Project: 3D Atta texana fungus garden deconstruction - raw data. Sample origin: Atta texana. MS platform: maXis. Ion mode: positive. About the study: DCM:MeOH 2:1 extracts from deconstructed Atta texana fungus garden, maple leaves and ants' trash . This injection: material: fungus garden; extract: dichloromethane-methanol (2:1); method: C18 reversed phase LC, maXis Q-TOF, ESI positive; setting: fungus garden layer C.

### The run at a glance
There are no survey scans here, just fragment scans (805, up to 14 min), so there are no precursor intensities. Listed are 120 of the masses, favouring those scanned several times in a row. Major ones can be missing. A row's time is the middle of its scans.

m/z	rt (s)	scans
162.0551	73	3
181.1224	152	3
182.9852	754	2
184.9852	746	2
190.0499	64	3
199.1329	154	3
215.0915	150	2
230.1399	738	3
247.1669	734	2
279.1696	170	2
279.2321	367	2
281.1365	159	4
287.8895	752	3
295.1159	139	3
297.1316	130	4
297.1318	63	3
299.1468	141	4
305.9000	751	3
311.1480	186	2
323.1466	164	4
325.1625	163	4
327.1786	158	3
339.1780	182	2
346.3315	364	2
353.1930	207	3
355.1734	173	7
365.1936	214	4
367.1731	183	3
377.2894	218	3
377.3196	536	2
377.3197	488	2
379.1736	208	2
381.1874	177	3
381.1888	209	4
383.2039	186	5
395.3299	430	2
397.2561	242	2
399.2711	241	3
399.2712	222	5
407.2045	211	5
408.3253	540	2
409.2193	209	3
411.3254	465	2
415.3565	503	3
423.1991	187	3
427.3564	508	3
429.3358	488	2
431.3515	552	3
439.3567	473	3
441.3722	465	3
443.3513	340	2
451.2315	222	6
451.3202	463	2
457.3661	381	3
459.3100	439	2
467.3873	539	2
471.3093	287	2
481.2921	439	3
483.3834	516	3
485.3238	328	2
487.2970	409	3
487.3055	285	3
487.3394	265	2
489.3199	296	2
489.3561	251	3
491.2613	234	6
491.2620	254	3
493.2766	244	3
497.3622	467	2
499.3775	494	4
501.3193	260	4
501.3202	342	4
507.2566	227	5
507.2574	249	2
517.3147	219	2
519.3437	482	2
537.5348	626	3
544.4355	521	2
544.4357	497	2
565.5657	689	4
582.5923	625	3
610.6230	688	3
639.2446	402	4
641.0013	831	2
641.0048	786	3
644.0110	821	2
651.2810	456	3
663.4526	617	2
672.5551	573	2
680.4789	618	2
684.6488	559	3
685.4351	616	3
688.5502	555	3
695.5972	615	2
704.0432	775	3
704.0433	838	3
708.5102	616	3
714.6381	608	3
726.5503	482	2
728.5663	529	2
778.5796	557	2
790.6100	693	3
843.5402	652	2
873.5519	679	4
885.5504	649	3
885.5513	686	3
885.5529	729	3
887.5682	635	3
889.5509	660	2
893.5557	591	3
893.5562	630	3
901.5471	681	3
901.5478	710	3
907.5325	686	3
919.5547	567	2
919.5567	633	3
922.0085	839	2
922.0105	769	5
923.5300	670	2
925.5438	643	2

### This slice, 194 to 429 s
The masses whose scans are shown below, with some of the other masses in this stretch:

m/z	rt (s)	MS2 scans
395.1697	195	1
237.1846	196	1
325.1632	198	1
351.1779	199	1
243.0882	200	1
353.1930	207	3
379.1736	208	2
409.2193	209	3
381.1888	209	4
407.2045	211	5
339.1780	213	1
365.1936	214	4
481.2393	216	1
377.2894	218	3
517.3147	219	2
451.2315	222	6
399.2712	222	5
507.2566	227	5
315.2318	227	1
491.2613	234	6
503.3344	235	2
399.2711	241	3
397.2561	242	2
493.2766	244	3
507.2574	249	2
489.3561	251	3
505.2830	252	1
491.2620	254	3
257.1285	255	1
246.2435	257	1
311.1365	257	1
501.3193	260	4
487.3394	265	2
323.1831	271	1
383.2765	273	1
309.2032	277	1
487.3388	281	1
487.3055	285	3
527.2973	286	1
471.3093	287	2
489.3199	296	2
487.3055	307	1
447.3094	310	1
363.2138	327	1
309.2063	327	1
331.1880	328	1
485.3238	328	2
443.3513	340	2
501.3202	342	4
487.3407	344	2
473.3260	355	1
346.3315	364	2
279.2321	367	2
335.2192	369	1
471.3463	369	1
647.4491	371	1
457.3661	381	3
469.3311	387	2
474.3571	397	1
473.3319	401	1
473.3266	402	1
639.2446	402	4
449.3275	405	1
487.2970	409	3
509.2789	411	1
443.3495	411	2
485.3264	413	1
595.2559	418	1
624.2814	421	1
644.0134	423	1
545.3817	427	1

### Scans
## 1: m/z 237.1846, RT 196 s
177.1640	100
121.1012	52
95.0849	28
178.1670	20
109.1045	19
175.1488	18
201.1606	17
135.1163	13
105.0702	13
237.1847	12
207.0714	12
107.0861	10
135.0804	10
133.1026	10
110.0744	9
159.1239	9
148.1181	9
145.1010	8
Ion formula C15H25O2+; adduct and structure open.
Peak formulas, by exact mass: 237.1847: C15H25O2+ (precursor); 177.1640: C13H21+; 175.1488: C13H19+; 135.1163: C10H15+; 135.0804: C9H11O+; 121.1012: C9H13+; 107.0861: C8H11+; 105.0702: C8H9+; 95.0849: C7H11+

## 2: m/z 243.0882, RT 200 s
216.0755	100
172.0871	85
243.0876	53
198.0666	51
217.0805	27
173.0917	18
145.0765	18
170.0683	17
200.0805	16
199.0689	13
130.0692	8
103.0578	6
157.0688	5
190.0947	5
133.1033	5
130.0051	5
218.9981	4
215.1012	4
Putatively lumichrome (C12H10N4O2, [M+H]+): Cc1cc2nc3[nH]c(=O)[nH]c(=O)c3nc2cc1C.
Peak formulas, by exact mass: 243.0876: C12H11N4O2+ (precursor); 216.0755: C11H10N3O2+; 198.0666: C11H8N3O+; 172.0871: C10H10N3+; 145.0765: C9H9N2+

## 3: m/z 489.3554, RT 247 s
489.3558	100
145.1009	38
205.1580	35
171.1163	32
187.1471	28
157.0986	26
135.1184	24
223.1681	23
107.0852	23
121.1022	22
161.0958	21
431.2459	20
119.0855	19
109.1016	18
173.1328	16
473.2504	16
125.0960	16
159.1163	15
Ion formula C30H49O5+; adduct and structure open. Likely class: Prenol lipids.
Peak formulas, by exact mass: 489.3558: C30H49O5+ (precursor); 223.1681: C14H23O2+; 205.1580: C14H21O+; 187.1471: C14H19+; 173.1328: C13H17+; 171.1163: C13H15+; 161.0958: C11H13O+; 159.1163: C12H15+; 145.1009: C11H13+; 125.0960: C8H13O+; 119.0855: C9H11+; 109.1016: C8H13+; 107.0852: C8H11+

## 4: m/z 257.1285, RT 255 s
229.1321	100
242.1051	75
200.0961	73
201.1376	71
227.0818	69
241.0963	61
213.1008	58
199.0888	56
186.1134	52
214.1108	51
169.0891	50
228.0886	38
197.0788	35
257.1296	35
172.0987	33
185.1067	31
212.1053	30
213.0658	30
Ion formula C15H17N2O2+; adduct and structure open.
Peak formulas, by exact mass: 257.1296: C15H17N2O2+ (precursor); 242.1051: C14H14N2O2+•; 241.0963: C14H13N2O2+; 229.1321: C14H17N2O+; 228.0886: C13H12N2O2+•; 227.0818: C13H11N2O2+; 214.1108: C13H14N2O+•; 213.0658: C12H9N2O2+; 201.1376: C13H17N2+; 185.1067: C12H13N2+; 172.0987: C11H12N2+•; 169.0891: C12H11N+•

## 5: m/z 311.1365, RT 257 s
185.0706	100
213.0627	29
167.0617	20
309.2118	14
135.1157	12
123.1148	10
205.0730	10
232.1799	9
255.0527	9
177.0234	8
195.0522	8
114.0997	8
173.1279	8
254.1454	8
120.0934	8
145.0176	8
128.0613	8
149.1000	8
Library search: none. No formula scored well.

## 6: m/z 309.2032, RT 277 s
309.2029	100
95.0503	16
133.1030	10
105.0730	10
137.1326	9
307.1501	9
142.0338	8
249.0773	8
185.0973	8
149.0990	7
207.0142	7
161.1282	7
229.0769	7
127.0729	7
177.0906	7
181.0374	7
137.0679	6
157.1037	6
Ion formula probably C16H30NaO4+. This scan alone may not settle the call.

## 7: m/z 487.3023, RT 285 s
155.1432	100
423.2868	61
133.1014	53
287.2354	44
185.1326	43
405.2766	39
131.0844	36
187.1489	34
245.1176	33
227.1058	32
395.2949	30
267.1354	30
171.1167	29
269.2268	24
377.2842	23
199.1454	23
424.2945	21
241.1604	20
Ion formula C29H43O6+; adduct and structure open.
Peak formulas, by exact mass: 423.2868: C28H39O3+; 405.2766: C28H37O2+; 395.2949: C27H39O2+; 377.2842: C27H37O+; 287.2354: C20H31O+; 269.2268: C20H29+; 245.1176: C15H17O3+; 227.1058: C15H15O2+; 187.1489: C14H19+; 185.1326: C14H17+; 171.1167: C13H15+; 155.1432: C10H19O+; 133.1014: C10H13+

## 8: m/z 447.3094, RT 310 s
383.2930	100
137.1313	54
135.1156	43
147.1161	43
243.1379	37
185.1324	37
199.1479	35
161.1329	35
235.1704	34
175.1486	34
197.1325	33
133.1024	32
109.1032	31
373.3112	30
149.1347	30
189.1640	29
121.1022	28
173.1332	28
Ion formula C27H43O5+; adduct and structure open.
Peak formulas, by exact mass: 383.2930: C26H39O2+; 373.3112: C25H41O2+; 243.1379: C16H19O2+; 199.1479: C15H19+; 197.1325: C15H17+; 189.1640: C14H21+; 185.1324: C14H17+; 175.1486: C13H19+; 173.1332: C13H17+; 161.1329: C12H17+; 147.1161: C11H15+

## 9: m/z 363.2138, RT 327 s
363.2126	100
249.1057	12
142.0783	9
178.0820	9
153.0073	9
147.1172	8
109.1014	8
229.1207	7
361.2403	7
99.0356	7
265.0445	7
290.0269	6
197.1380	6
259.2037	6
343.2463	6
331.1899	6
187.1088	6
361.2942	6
Ion formula probably C19H32NaO5+. This ion alone may not settle the call.

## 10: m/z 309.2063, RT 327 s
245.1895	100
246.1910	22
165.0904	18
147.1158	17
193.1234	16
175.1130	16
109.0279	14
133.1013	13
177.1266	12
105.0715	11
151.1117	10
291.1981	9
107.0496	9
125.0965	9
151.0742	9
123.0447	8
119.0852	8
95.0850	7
Ion formula C18H29O4+; adduct and structure open.
Peak formulas, by exact mass: 245.1895: C17H25O+; 177.1266: C12H17O+; 165.0904: C10H13O2+; 151.1117: C10H15O+; 147.1158: C11H15+; 133.1013: C10H13+; 125.0965: C8H13O+; 123.0447: C7H7O2+; 119.0852: C9H11+; 109.0279: C6H5O2+; 107.0496: C7H7O+; 95.0850: C7H11+

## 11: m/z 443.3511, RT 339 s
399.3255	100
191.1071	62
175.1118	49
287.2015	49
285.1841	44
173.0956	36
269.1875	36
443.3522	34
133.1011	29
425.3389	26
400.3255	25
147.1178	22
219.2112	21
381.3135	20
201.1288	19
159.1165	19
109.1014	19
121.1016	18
Ion formula C29H47O3+; adduct and structure open.
Peak formulas, by exact mass: 443.3522: C29H47O3+ (precursor); 425.3389: C29H45O2+; 399.3255: C27H43O2+; 381.3135: C27H41O+; 287.2015: C19H27O2+; 285.1841: C19H25O2+; 219.2112: C16H27+; 191.1071: C12H15O2+; 175.1118: C12H15O+; 173.0956: C12H13O+; 159.1165: C12H15+; 133.1011: C10H13+; 121.1016: C9H13+; 109.1014: C8H13+

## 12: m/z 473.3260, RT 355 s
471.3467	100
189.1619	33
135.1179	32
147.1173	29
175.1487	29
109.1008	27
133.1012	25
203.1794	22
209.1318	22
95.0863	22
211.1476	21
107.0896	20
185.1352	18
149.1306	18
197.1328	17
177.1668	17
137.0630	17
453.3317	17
Ion formula C29H45O5+; adduct and structure open. This scan alone may not settle the call.

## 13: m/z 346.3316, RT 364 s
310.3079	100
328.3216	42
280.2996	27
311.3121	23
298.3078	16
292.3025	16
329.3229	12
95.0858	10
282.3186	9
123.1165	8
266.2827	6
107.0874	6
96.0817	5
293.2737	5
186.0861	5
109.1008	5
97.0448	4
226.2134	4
Ion formula C20H44NO3+; adduct and structure open. This scan alone may not settle the call.

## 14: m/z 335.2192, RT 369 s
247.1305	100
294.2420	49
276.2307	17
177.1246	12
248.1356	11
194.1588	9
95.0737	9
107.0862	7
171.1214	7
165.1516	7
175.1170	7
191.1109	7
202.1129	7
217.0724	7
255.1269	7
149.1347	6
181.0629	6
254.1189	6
Likely formula C18H32O4 ([M+Na]+, ion C18H32NaO4+). Likely class: Fatty Acyls.
Peak formulas, by exact mass: 247.1305: C13H20NaO3+; 177.1246: C10H18NaO+; 107.0862: C8H11+

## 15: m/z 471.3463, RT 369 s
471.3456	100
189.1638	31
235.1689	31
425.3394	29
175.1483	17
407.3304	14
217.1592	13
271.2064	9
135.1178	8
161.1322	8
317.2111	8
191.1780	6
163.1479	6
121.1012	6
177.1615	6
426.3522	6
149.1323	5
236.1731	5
[M+H]+ of C30H46O4, probably enoxolone, CC1(C(=O)O)CCC2(C)CCC3(C)C(=CC(=O)C4C5(C)CCC(O)C(C)(C)C5CCC43C)C2C1. Likely class: Prenol lipids.
Candidates for C30H46O4 [M+H]+, with the chance of each: enoxolone, CC1(C(=O)O)CCC2(C)CCC3(C)C(=CC(=O)C4C5(C)CCC(O)C(C)(C)C5CCC43C)C2C1 (0.86); not listed (0.14)
Peak formulas, by exact mass: 471.3456: C30H47O4+ (precursor); 425.3394: C29H45O2+; 407.3304: C29H43O+; 317.2111: C20H29O3+; 271.2064: C19H27O+; 235.1689: C15H23O2+; 217.1592: C15H21O+; 189.1638: C14H21+; 175.1483: C13H19+; 163.1479: C12H19+; 161.1322: C12H17+; 149.1323: C11H17+; 121.1012: C9H13+

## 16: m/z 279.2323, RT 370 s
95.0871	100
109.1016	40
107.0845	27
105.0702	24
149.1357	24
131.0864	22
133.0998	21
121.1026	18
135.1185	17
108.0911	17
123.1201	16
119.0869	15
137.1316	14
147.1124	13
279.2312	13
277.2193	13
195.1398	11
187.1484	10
Ion formula C18H31O2+; adduct and structure open. Some main peaks are unassigned, so the spectrum may be mixed.

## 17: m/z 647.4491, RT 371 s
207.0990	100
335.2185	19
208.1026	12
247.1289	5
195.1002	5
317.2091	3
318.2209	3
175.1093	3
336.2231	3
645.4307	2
Ion formula probably C36H64NaO8+.
Peak formulas, by exact mass: 335.2185: C18H32NaO4+; 207.0990: C10H16NaO3+

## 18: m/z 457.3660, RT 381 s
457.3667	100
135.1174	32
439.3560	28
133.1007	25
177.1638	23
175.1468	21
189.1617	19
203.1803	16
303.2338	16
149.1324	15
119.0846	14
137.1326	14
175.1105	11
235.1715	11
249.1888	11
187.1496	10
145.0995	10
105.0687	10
Ion formula C30H49O3+; adduct and structure open.

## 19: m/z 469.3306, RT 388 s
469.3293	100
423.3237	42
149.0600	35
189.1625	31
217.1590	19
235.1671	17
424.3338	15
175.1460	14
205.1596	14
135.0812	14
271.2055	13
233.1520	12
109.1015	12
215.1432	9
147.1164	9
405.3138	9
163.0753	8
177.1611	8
Ion formula C30H45O4+; adduct and structure open.
Peak formulas, by exact mass: 469.3293: C30H45O4+ (precursor); 424.3338: C29H44O2+•; 423.3237: C29H43O2+; 405.3138: C29H41O+; 271.2055: C19H27O+; 217.1590: C15H21O+; 215.1432: C15H19O+; 163.0753: C10H11O2+; 149.0600: C9H9O2+; 147.1164: C11H15+; 135.0812: C9H11O+; 109.1015: C8H13+

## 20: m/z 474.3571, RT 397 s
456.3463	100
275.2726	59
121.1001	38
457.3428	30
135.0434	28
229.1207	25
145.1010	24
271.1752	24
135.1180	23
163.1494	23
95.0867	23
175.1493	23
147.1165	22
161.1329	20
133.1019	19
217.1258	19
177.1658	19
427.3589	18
Ion formula C29H48NO4+; adduct and structure open.
Peak formulas, by exact mass: 456.3463: C29H46NO3+; 275.2726: C20H35+; 161.1329: C12H17+; 147.1165: C11H15+; 145.1010: C11H13+; 135.0434: C8H7O2+; 133.1019: C10H13+; 121.1001: C9H13+

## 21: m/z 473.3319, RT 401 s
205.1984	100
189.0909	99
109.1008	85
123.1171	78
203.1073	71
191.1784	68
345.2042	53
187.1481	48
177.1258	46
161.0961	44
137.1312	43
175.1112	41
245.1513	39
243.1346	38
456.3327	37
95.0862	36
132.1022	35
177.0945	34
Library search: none. No formula scored well. Fragments with one fitting formula: 132.1022 C6H14NO2+, 123.1171 C9H15+, 109.1008 C8H13+, 95.0862 C7H11+.

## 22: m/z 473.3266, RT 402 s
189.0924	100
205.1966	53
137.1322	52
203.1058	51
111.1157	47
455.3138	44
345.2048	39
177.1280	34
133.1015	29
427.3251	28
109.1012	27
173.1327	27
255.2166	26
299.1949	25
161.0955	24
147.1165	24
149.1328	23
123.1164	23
Ion formula probably C29H45O5+.

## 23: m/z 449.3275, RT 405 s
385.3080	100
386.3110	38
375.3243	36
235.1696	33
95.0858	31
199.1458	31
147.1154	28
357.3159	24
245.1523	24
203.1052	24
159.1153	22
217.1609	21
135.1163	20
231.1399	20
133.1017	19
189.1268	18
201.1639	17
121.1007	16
Ion formula probably C27H45O5+.
Peak formulas, by exact mass: 385.3080: C26H41O2+; 375.3243: C25H43O2+; 357.3159: C25H41O+; 245.1523: C16H21O2+; 235.1696: C15H23O2+; 201.1639: C15H21+; 189.1268: C13H17O+; 135.1163: C10H15+; 133.1017: C10H13+; 121.1007: C9H13+; 95.0858: C7H11+

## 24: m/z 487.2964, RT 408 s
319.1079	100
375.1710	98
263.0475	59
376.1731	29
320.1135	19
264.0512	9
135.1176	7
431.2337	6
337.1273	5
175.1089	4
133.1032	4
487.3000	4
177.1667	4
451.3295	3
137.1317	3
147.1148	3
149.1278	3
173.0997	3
[M+H]+ of C29H43O4P; best candidate, uncertain: CC(C)(C)c1cc2c(c(C(C)(C)C)c1)OP(=O)(O)Oc1c(cc(C(C)(C)C)cc1C(C)(C)C)C2.
Candidates for C29H43O4P [M+H]+, with the chance of each: CC(C)(C)c1cc2c(c(C(C)(C)C)c1)OP(=O)(O)Oc1c(cc(C(C)(C)C)cc1C(C)(C)C)C2 (0.56); not listed (0.44)
Peak formulas, by exact mass: 487.3000: C29H44O4P+ (precursor); 431.2337: C25H36O4P+; 375.1710: C21H28O4P+; 319.1079: C17H20O4P+; 135.1176: C10H15+

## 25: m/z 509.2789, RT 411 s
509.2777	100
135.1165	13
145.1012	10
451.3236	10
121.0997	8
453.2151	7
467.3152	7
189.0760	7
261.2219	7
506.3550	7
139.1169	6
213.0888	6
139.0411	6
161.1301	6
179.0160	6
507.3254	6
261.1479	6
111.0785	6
Appears at about the same time as scan 24, and the two masses fit one molecule, C29H43O4P, as [M+H]+ there and [M+Na]+ here. So this ion is probably C29H43NaO4P+.

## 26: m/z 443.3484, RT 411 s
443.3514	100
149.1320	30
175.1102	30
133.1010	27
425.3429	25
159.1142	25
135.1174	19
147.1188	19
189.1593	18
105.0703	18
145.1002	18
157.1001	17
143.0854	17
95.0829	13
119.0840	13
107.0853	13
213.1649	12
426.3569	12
Ion formula probably C27H48NaO3+.

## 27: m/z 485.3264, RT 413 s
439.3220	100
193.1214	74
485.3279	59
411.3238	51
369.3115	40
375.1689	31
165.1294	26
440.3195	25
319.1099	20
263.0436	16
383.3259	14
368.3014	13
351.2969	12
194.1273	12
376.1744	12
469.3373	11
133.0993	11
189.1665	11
Ion formula C30H45O5+; adduct and structure open. This scan alone may not settle the call.

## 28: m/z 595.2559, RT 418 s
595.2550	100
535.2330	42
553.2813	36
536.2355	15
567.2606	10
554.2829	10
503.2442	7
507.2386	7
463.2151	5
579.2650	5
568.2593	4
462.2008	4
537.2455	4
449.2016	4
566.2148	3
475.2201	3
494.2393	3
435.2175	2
Likely formula C34H34N4O6 ([M+H]+, ion C34H35N4O6+). Likely class: Tetrapyrroles and derivatives.
Peak formulas, by exact mass: 595.2550: C34H35N4O6+ (precursor); 567.2606: C33H35N4O5+; 535.2330: C32H31N4O4+; 507.2386: C31H31N4O3+; 475.2201: C28H31N2O5+; 463.2151: C31H29NO3+•; 462.2008: C26H28N3O5+; 449.2016: C33H25N2+

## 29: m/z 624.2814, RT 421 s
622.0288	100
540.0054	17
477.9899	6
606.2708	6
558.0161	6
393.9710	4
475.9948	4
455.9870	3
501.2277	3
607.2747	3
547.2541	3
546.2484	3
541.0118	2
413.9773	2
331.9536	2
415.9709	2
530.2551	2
Ion formula probably C35H38N5O6+. This ion alone may not settle the call. Some main peaks are unassigned, so the spectrum may be mixed.

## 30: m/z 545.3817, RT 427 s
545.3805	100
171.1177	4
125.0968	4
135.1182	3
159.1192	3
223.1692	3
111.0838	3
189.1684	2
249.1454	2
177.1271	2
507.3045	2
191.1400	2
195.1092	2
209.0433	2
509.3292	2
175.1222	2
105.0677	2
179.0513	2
Ion formula probably C33H53O6+.

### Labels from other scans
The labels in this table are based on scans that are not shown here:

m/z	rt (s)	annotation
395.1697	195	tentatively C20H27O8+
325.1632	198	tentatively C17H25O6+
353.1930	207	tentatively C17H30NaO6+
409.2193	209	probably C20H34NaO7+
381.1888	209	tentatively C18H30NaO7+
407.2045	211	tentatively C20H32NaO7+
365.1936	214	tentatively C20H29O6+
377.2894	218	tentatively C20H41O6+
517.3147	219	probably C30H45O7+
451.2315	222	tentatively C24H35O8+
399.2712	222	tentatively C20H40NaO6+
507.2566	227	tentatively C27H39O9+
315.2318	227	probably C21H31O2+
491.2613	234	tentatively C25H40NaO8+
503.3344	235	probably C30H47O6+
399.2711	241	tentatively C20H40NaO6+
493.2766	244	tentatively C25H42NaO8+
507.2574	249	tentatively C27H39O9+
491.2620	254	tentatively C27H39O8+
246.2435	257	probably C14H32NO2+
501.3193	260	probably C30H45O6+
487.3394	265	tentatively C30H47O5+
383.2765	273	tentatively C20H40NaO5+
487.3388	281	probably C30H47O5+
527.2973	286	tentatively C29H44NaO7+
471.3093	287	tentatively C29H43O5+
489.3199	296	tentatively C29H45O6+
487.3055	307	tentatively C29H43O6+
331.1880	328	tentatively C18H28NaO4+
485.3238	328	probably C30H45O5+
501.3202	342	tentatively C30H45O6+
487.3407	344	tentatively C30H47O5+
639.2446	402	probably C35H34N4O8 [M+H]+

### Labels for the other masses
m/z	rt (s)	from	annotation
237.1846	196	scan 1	C15H25O2+
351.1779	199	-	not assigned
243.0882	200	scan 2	putatively lumichrome, C12H10N4O2 [M+H]+
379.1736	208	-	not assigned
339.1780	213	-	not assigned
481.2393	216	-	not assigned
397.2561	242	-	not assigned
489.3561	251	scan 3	C30H49O5+
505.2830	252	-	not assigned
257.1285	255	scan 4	C15H17N2O2+
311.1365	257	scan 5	not assigned
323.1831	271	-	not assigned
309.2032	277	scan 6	tentatively C16H30NaO4+
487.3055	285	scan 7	C29H43O6+
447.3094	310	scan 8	C27H43O5+
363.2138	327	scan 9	tentatively C19H32NaO5+
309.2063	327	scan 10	C18H29O4+
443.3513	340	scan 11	C29H47O3+
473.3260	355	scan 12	probably C29H45O5+
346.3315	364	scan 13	probably C20H44NO3+
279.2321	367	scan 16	probably C18H31O2+ (the spectrum may be mixed)
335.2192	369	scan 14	probably C18H32O4 [M+Na]+
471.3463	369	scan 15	likely enoxolone, C30H46O4 [M+H]+
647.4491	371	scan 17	tentatively C36H64NaO8+
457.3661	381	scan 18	probably C30H49O3+
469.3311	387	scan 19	C30H45O4+
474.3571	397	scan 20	C29H48NO4+
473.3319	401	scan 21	not assigned
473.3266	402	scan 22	tentatively C29H45O5+
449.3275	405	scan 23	tentatively C27H45O5+
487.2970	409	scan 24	tentatively CC(C)(C)c1cc2c(c(C(C)(C)C)c1)OP(=O)(O)Oc1c(cc(C(C)(C)C)cc1C(C)(C)C)C2, C29H43O4P [M+H]+, usually a lab contaminant
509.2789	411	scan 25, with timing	probably [M+Na]+ of the molecule that gives 487.2970 (C29H43O4P), usually a lab contaminant
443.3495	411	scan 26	tentatively C27H48NaO3+
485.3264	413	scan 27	probably C30H45O5+
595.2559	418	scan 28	probably C34H34N4O6 [M+H]+
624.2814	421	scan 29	tentatively C35H38N5O6+ (the spectrum may be mixed)
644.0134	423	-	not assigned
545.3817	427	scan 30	tentatively C33H53O6+

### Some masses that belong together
- At 409 s, 2 masses probably come from one molecule, tentatively CC(C)(C)c1cc2c(c(C(C)(C)C)c1)OP(=O)(O)Oc1c(cc(C(C)(C)C)cc1C(C)(C)C)C2 (C29H43O4P), usually a lab contaminant: 487.2970 [M+H]+ and 509.2789 [M+Na]+.